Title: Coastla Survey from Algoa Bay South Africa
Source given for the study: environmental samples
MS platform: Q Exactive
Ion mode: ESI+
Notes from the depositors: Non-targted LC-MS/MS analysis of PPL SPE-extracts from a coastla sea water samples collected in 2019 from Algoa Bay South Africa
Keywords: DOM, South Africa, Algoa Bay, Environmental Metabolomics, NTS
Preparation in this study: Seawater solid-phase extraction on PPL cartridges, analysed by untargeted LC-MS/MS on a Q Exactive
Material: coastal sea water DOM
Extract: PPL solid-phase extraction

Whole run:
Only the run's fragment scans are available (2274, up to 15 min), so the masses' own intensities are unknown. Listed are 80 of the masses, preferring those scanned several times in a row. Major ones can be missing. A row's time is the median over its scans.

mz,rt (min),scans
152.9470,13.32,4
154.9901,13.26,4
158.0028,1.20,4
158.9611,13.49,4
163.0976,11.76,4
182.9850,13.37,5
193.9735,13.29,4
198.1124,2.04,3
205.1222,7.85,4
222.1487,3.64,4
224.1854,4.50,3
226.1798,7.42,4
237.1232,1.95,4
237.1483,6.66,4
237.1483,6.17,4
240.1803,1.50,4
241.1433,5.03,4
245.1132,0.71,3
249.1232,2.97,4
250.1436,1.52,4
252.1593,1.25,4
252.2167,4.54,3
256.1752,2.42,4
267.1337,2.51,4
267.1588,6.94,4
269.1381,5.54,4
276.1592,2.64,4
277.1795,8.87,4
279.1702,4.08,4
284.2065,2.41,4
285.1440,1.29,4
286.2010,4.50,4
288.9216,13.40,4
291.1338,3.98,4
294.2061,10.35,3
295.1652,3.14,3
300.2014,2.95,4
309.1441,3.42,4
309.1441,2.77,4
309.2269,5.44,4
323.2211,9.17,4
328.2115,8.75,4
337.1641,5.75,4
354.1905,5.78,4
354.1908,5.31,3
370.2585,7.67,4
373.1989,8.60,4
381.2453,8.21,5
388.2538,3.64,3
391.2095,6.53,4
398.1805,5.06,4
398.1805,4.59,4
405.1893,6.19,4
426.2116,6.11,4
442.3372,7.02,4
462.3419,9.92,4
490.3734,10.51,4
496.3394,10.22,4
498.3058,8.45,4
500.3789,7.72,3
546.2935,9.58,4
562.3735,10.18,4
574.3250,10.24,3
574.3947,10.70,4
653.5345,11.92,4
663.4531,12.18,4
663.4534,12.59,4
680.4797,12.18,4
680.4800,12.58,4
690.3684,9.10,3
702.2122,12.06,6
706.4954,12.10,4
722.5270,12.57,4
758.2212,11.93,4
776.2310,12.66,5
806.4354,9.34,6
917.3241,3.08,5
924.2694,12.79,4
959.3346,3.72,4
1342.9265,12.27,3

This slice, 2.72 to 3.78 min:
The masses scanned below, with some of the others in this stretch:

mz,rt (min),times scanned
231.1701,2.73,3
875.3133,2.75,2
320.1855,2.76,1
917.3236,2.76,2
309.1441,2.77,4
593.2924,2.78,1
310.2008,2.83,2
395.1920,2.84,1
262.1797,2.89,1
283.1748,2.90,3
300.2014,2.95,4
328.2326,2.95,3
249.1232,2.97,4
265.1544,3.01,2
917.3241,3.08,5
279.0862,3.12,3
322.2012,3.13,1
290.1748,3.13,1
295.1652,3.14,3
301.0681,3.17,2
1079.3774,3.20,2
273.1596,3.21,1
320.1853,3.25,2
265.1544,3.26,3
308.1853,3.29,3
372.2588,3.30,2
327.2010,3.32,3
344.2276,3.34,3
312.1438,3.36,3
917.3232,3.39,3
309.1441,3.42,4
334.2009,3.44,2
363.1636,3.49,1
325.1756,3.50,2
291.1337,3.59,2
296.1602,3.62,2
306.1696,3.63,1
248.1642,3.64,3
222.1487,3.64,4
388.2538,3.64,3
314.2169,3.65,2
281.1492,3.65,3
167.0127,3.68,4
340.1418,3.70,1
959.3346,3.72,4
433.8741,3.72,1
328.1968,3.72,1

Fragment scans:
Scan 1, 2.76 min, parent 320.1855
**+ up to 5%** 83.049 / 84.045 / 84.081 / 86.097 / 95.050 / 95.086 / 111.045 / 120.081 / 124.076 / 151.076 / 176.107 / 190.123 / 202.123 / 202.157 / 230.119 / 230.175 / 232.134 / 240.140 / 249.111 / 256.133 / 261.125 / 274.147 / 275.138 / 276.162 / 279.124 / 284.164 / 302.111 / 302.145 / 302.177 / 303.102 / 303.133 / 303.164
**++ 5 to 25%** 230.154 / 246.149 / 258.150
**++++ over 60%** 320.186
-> Composition C18H26NO4+; not identified further.
Fragment ions: 320.186 C18H26NO4+ (precursor); 284.164 C18H22NO2+ (2 H2O lost); 258.150 C16H20NO2+ (C2H6O2 lost); 256.133 C16H18NO2+; 246.149 C15H20NO2+ (C3H6O2 lost); 240.140 C16H18NO+; 232.134 C14H18NO2+ (C4H8O2 lost); 230.154 C15H20NO+ (C3H6O3 lost); 230.119 C14H16NO2+ (C4H10O2 lost); 202.123 C13H16NO+; 190.123 C12H16NO+; 176.107 C11H14NO+; 151.076 C9H11O2+; 124.076 C7H10NO+; 120.081 C8H10N+; 111.045 C6H7O2+; 95.086 C7H11+; 95.050 C6H7O+; 86.097 C5H12N+; 84.081 C5H10N+; 84.045 C4H6NO+; 83.049 C5H7O+

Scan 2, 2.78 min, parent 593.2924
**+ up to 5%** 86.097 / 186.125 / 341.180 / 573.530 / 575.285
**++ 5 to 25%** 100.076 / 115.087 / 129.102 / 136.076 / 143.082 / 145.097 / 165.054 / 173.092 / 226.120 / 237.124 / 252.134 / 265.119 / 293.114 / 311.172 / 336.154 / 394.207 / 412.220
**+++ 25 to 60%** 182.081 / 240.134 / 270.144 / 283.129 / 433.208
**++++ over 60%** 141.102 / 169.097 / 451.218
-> C27H41N6O9+; most likely C27H40N6O9 as [M+H]+. No structure assigned. Class: Polypeptides.
Fragment ions: 575.285 C27H39N6O8+ (H2O lost); 451.218 C21H31N4O7+; 433.208 C21H29N4O6+; 412.220 C18H30N5O6+; 293.114 C14H17N2O5+; 283.129 C13H19N2O5+; 270.144 C10H18N6O3+•; 265.119 C13H17N2O4+; 252.134 C12H18N3O3+; 240.134 C9H16N6O2+•; 237.124 C12H17N2O3+; 226.120 C10H16N3O3+; 186.125 C8H16N3O2+; 182.081 C9H12NO3+; 173.092 C7H13N2O3+; 169.097 C8H13N2O2+; 165.054 C9H9O3+; 145.097 C6H13N2O2+; 143.082 C6H11N2O2+; 141.102 C7H13N2O+; 136.076 C8H10NO+; 129.102 C6H13N2O+; 115.087 C5H11N2O+; 100.076 C5H10NO+; 86.097 C5H12N+
Ranked candidates for C27H40N6O9 [M+H]+: CC(N)C(=O)NC(C)C(=O)N1CCCC1C(=O)NC(C)C(=O)NC(C(=O)NC(Cc1ccc(O)cc1)C(=O)O)C(C)O (in silico) (0.16); none of these (0.84)

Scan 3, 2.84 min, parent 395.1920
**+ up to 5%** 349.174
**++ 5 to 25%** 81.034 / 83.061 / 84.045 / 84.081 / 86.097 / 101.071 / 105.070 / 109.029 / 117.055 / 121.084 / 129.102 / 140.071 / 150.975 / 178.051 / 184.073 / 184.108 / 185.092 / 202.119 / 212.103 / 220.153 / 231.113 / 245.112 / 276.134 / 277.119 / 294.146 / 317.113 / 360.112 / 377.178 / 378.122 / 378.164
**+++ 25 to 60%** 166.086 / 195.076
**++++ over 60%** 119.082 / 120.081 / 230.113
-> C18H27N4O6+; most likely C18H26N4O6 as [M+H]+. No structure assigned. Class: Polypeptides.
Fragment ions: 294.146 C14H20N3O4+; 277.119 C14H17N2O4+; 276.134 C14H18N3O3+; 231.113 C13H15N2O2+; 230.113 C9H16N3O4+; 212.103 C9H14N3O3+; 202.119 C8H16N3O3+; 195.076 C9H11N2O3+; 185.092 C8H13N2O3+; 184.108 C8H14N3O2+; 178.051 C9H8NO3+; 166.086 C9H12NO2+; 140.071 C7H10NO2+; 129.102 C6H13N2O+; 120.081 C8H10N+; 119.082 C4H11N2O2+; 117.055 C5H9O3+; 109.029 C6H5O2+; 105.070 C8H9+; 101.071 C4H9N2O+; 86.097 C5H12N+; 84.081 C5H10N+; 84.045 C4H6NO+; 83.061 C4H7N2+; 81.034 C5H5O+
Ranked candidates for C18H26N4O6 [M+H]+: Thr-Gln-Phe, CC(O)C(N)C(=O)NC(CCC(N)=O)C(=O)NC(Cc1ccccc1)C(=O)O (0.48); none of these (0.52)

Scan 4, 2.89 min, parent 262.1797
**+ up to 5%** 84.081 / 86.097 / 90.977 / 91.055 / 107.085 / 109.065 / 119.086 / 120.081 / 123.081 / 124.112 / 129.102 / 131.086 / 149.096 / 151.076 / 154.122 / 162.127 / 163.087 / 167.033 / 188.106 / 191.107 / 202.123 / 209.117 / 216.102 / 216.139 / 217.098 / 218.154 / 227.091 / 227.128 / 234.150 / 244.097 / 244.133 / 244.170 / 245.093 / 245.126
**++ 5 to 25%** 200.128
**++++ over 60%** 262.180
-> C16H24NO2+; most likely C16H23NO2 as [M+H]+. No structure assigned.

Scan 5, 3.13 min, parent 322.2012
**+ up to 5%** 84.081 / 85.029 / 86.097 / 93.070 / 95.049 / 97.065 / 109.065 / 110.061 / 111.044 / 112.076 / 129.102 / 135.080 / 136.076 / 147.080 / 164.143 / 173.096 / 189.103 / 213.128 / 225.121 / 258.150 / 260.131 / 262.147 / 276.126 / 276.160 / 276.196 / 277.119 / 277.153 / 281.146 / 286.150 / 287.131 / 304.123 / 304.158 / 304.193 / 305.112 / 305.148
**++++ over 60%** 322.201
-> Best ion formula, uncertain: C18H28NO4+.
Fragment ions: 322.201 C18H28NO4+ (precursor); 276.196 C17H26NO2+ (CH2O2 lost); 276.160 C16H22NO3+ (C2H6O lost); 258.150 C16H20NO2+; 213.128 C15H17O+; 173.096 C12H13O+; 164.143 C11H18N+; 147.080 C10H11O+; 136.076 C8H10NO+; 135.080 C9H11O+; 112.076 C6H10NO+; 111.044 C6H7O2+; 110.061 C6H8NO+; 109.065 C7H9O+; 97.065 C6H9O+; 95.049 C6H7O+; 93.070 C7H9+; 86.097 C5H12N+; 85.029 C4H5O2+; 84.081 C5H10N+

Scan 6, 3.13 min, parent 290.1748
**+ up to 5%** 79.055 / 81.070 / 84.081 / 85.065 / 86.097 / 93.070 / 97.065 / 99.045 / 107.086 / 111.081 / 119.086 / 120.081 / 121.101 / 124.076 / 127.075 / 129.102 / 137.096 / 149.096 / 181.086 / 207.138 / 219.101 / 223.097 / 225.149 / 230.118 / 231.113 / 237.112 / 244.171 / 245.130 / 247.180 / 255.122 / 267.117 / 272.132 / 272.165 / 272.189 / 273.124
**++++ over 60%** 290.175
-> Composition C17H24NO3+; not identified further.
Fragment ions: 290.175 C17H24NO3+ (precursor); 272.165 C17H22NO2+ (H2O lost); 244.171 C16H22NO+ (CH2O2 lost); 230.118 C14H16NO2+ (C3H8O lost); 225.149 C13H21O3+ (C4H3N lost); 219.101 C13H15O3+ (C4H9N lost); 207.138 C13H19O2+ (C4H5NO lost); 181.086 C10H13O3+; 149.096 C10H13O+; 137.096 C9H13O+; 127.075 C7H11O2+; 124.076 C7H10NO+; 121.101 C9H13+; 120.081 C8H10N+; 119.086 C9H11+; 111.081 C7H11O+; 107.086 C8H11+; 99.045 C5H7O2+; 97.065 C6H9O+; 93.070 C7H9+; 86.097 C5H12N+; 85.065 C5H9O+; 84.081 C5H10N+; 81.070 C6H9+; 79.055 C6H7+

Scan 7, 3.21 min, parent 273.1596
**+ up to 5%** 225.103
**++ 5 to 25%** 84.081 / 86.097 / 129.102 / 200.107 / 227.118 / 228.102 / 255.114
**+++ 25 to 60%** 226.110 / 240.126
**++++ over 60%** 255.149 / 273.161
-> C16H21N2O2+; most likely C16H20N2O2 as [M+H]+. No structure assigned.
Fragment ions: 273.161 C16H21N2O2+ (precursor); 255.149 C16H19N2O+ (H2O lost); 240.126 C15H16N2O+•; 228.102 C14H14NO2+ (C2H7N lost); 227.118 C14H15N2O+ (C2H6O lost); 226.110 C14H14N2O+•; 225.103 C14H13N2O+; 200.107 C13H14NO+ (C3H7NO lost); 129.102 C6H13N2O+; 86.097 C5H12N+; 84.081 C5H10N+

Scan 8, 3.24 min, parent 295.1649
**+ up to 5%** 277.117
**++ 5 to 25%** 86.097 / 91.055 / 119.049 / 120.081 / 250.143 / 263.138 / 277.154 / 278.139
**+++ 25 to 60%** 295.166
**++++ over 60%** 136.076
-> [M+H]+ of C15H22N2O4. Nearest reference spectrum H-Tyr-Leu-OH, CC(C)CC(NC(=O)C(N)Cc1ccc(O)cc1)C(=O)O; the fit is partial, so an isomer is as likely. Alternative with the same formula: H-Tyr-Ile-OH (CCC(C)C(NC(=O)C(N)Cc1ccc(O)cc1)C(=O)O). Class: Organic acids and derivatives > Carboxylic acids and derivatives.
Fragment ions: 295.166 C15H23N2O4+ (precursor); 278.139 C15H20NO4+ (NH3 lost); 136.076 C8H10NO+; 120.081 C8H10N+; 119.049 C8H7O+; 91.055 C7H7+; 86.097 C5H12N+

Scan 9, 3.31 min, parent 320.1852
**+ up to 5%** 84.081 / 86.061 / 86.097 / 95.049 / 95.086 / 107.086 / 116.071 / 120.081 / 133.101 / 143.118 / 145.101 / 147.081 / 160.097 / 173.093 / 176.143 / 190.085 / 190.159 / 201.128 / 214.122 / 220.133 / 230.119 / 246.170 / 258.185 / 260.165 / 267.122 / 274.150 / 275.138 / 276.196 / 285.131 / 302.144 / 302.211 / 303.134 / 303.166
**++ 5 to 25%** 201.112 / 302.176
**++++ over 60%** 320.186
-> Composition C18H26NO4+; not identified further.
Fragment ions: 320.186 C18H26NO4+ (precursor); 302.176 C18H24NO3+ (H2O lost); 276.196 C17H26NO2+ (CO2 lost); 260.165 C16H22NO2+ (C2H4O2 lost); 258.185 C17H24NO+ (CH2O3 lost); 230.119 C14H16NO2+ (C4H10O2 lost); 220.133 C13H18NO2+; 214.122 C14H16NO+; 201.128 C14H17O+; 201.112 C10H17O4+; 190.159 C13H20N+; 176.143 C12H18N+; 160.097 C7H14NO3+; 147.081 C10H11O+; 145.101 C11H13+; 120.081 C8H10N+; 116.071 C5H10NO2+; 107.086 C8H11+; 95.086 C7H11+; 95.049 C6H7O+; 86.097 C5H12N+; 86.061 C4H8NO+; 84.081 C5H10N+

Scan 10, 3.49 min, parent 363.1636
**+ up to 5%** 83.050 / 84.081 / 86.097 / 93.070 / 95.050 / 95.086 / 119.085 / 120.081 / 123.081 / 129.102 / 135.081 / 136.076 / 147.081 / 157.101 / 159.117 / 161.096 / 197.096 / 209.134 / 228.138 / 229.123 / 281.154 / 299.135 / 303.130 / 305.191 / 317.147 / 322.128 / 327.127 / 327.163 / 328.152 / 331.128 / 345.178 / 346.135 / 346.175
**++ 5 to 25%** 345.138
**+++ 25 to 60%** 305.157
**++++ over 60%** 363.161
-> By mass alone: 159.117 C12H15+, 136.076 C8H10NO+, 129.102 C6H13N2O+, 123.081 C8H11O+, 120.081 C8H10N+, 119.085 C9H11+, 95.050 C6H7O+, 86.097 C5H12N+, 84.081 C5H10N+.

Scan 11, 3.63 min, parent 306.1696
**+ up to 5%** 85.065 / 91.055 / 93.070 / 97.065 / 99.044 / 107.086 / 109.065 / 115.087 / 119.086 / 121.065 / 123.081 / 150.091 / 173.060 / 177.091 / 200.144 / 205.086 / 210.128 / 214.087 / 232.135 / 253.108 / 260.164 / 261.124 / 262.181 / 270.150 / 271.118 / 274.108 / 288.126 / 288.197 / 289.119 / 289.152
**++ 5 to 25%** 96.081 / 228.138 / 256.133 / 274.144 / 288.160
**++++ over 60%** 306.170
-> C17H24NO4+; most likely C17H23NO4 as [M+H]+. No structure assigned.
Fragment ions: 306.170 C17H24NO4+ (precursor); 288.160 C17H22NO3+ (H2O lost); 274.144 C16H20NO3+ (CH4O lost); 270.150 C17H20NO2+ (2 H2O lost); 262.181 C16H24NO2+ (CO2 lost); 260.164 C16H22NO2+ (CH2O2 lost); 256.133 C16H18NO2+; 228.138 C15H18NO+ (C2H6O3 lost); 210.128 C15H16N+; 205.086 C12H13O3+; 200.144 C14H18N+; 177.091 C11H13O2+; 173.060 C11H9O2+; 150.091 C9H12NO+; 123.081 C8H11O+; 121.065 C8H9O+; 119.086 C9H11+; 109.065 C7H9O+; 107.086 C8H11+; 99.044 C5H7O2+; 97.065 C6H9O+; 96.081 C6H10N+; 93.070 C7H9+; 91.055 C7H7+; 85.065 C5H9O+

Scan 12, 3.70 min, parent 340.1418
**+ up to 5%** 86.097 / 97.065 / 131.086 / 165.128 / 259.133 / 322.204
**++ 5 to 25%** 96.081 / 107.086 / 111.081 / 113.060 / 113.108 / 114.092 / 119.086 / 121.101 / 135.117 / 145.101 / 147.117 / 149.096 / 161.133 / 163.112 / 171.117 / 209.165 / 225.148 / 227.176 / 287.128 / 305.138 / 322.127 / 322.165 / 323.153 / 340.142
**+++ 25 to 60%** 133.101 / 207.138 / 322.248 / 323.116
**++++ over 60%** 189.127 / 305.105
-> Best ion formula, uncertain: C13H26NO7S+.

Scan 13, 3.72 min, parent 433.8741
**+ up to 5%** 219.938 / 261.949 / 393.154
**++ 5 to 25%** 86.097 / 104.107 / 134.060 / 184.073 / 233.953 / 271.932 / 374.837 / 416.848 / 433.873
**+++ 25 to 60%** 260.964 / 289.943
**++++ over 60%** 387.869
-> Reads as inorganic or metal-containing ion.

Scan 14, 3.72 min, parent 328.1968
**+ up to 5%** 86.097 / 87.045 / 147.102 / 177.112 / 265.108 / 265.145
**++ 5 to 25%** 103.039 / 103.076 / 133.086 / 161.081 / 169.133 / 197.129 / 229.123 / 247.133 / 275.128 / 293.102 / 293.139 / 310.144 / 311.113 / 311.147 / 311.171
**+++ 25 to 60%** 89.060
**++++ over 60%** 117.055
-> [M+NH4]+ of C13H26O8; a weak lead is COC(=O)COCCOCCOCCOCCOCCO or something close to it.
Fragment ions: 311.171 C13H27O8+ (NH3 lost); 177.112 C8H17O4+; 161.081 C7H13O4+; 147.102 C7H15O3+; 117.055 C5H9O3+; 103.076 C5H11O2+; 103.039 C4H7O3+; 89.060 C4H9O2+; 87.045 C4H7O2+
Ranked candidates for C13H26O8 [M+NH4]+: COC(=O)COCCOCCOCCOCCOCCO (0.23); none of these (0.77)

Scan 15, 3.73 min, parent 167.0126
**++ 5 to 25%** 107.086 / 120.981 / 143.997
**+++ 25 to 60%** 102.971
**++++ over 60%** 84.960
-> Reads as inorganic or metal-containing ion.

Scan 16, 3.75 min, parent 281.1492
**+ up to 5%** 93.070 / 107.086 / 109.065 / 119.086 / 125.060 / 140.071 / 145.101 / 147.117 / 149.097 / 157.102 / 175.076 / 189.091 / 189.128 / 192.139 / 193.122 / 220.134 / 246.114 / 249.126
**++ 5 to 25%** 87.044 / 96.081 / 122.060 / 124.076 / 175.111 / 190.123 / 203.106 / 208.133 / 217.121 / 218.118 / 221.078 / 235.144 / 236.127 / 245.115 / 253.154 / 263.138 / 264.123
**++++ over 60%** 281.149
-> Composition C14H21N2O4+; not identified further.
Fragment ions: 281.149 C14H21N2O4+ (precursor); 253.154 C13H21N2O3+ (CO lost); 235.144 C13H19N2O2+ (CH2O2 lost); 220.134 C13H18NO2+ (CH3NO2 lost); 218.118 C13H16NO2+ (CH5NO2 lost); 208.133 C12H18NO2+ (C2H3NO2 lost); 193.122 C12H17O2+ (C2H4N2O2 lost); 192.139 C12H18NO+ (C2H3NO3 lost); 190.123 C12H16NO+ (C2H5NO3 lost); 189.128 C13H17O+ (CH4N2O3 lost); 189.091 C12H13O2+ (C2H8N2O2 lost); 175.111 C12H15O+; 175.076 C11H11O2+; 157.102 C12H13+; 149.097 C10H13O+; 147.117 C11H15+; 145.101 C11H13+; 140.071 C7H10NO2+; 125.060 C7H9O2+; 124.076 C7H10NO+; 122.060 C7H8NO+; 119.086 C9H11+; 109.065 C7H9O+; 107.086 C8H11+; 96.081 C6H10N+; 93.070 C7H9+; 87.044 C4H7O2+

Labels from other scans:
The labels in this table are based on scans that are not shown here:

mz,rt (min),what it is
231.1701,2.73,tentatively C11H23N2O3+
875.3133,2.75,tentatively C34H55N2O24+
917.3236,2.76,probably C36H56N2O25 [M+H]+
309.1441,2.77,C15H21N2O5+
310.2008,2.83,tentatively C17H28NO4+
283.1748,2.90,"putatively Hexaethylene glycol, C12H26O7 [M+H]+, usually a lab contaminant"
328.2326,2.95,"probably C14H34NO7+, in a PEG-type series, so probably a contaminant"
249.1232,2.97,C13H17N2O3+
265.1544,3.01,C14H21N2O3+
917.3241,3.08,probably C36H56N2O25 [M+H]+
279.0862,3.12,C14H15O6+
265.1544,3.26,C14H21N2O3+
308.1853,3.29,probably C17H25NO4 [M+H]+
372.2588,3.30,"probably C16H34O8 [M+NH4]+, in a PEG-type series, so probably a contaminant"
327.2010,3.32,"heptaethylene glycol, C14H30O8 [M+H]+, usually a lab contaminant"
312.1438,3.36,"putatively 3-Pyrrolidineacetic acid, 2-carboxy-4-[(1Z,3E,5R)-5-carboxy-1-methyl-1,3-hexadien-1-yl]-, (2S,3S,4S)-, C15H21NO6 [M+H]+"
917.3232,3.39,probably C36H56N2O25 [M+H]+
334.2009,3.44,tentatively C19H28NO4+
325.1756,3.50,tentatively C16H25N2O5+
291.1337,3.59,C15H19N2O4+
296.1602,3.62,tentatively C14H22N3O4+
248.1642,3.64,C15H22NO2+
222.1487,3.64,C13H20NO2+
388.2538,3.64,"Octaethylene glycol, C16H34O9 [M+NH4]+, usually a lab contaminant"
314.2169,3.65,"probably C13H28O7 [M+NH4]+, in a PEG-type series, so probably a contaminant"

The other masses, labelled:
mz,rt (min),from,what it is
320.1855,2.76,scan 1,C18H26NO4+
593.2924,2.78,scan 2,probably C27H40N6O9 [M+H]+
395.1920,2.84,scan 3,probably C18H26N4O6 [M+H]+
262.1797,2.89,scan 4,probably C16H23NO2 [M+H]+
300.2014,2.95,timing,"probably [M+NH4]+ of the molecule that gives 283.1748 (putatively Hexaethylene glycol), usually a lab contaminant"
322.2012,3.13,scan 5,tentatively C18H28NO4+
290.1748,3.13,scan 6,C17H24NO3+
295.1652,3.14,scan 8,"tentatively H-Tyr-Leu-OH or an isomer, C15H22N2O4 [M+H]+"
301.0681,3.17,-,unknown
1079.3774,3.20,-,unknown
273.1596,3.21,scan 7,probably C16H20N2O2 [M+H]+
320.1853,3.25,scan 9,C18H26NO4+
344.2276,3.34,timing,"probably [M+NH4]+ of the molecule that gives 327.2010 (heptaethylene glycol), usually a lab contaminant"
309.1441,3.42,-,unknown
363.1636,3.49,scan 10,unknown
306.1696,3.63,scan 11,probably C17H23NO4 [M+H]+
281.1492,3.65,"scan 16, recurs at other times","C14H21N2O4+ (perhaps background, or a peak's tail)"
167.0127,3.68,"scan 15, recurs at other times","probably an inorganic or metal-containing ion (perhaps background, or a peak's tail)"
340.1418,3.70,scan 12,tentatively C13H26NO7S+
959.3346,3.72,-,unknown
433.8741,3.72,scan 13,probably an inorganic or metal-containing ion
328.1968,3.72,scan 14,"tentatively COC(=O)COCCOCCOCCOCCOCCO or an isomer, C13H26O8 [M+NH4]+, usually a lab contaminant"

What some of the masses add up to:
- At 2.90 min, 2 masses probably come from one molecule, putatively Hexaethylene glycol (C12H26O7), usually a lab contaminant: 283.1748 [M+H]+ and 300.2014 [M+NH4]+.
- At 3.32 min, 2 masses probably come from one molecule, heptaethylene glycol (C14H30O8), usually a lab contaminant: 327.2010 [M+H]+ and 344.2276 [M+NH4]+.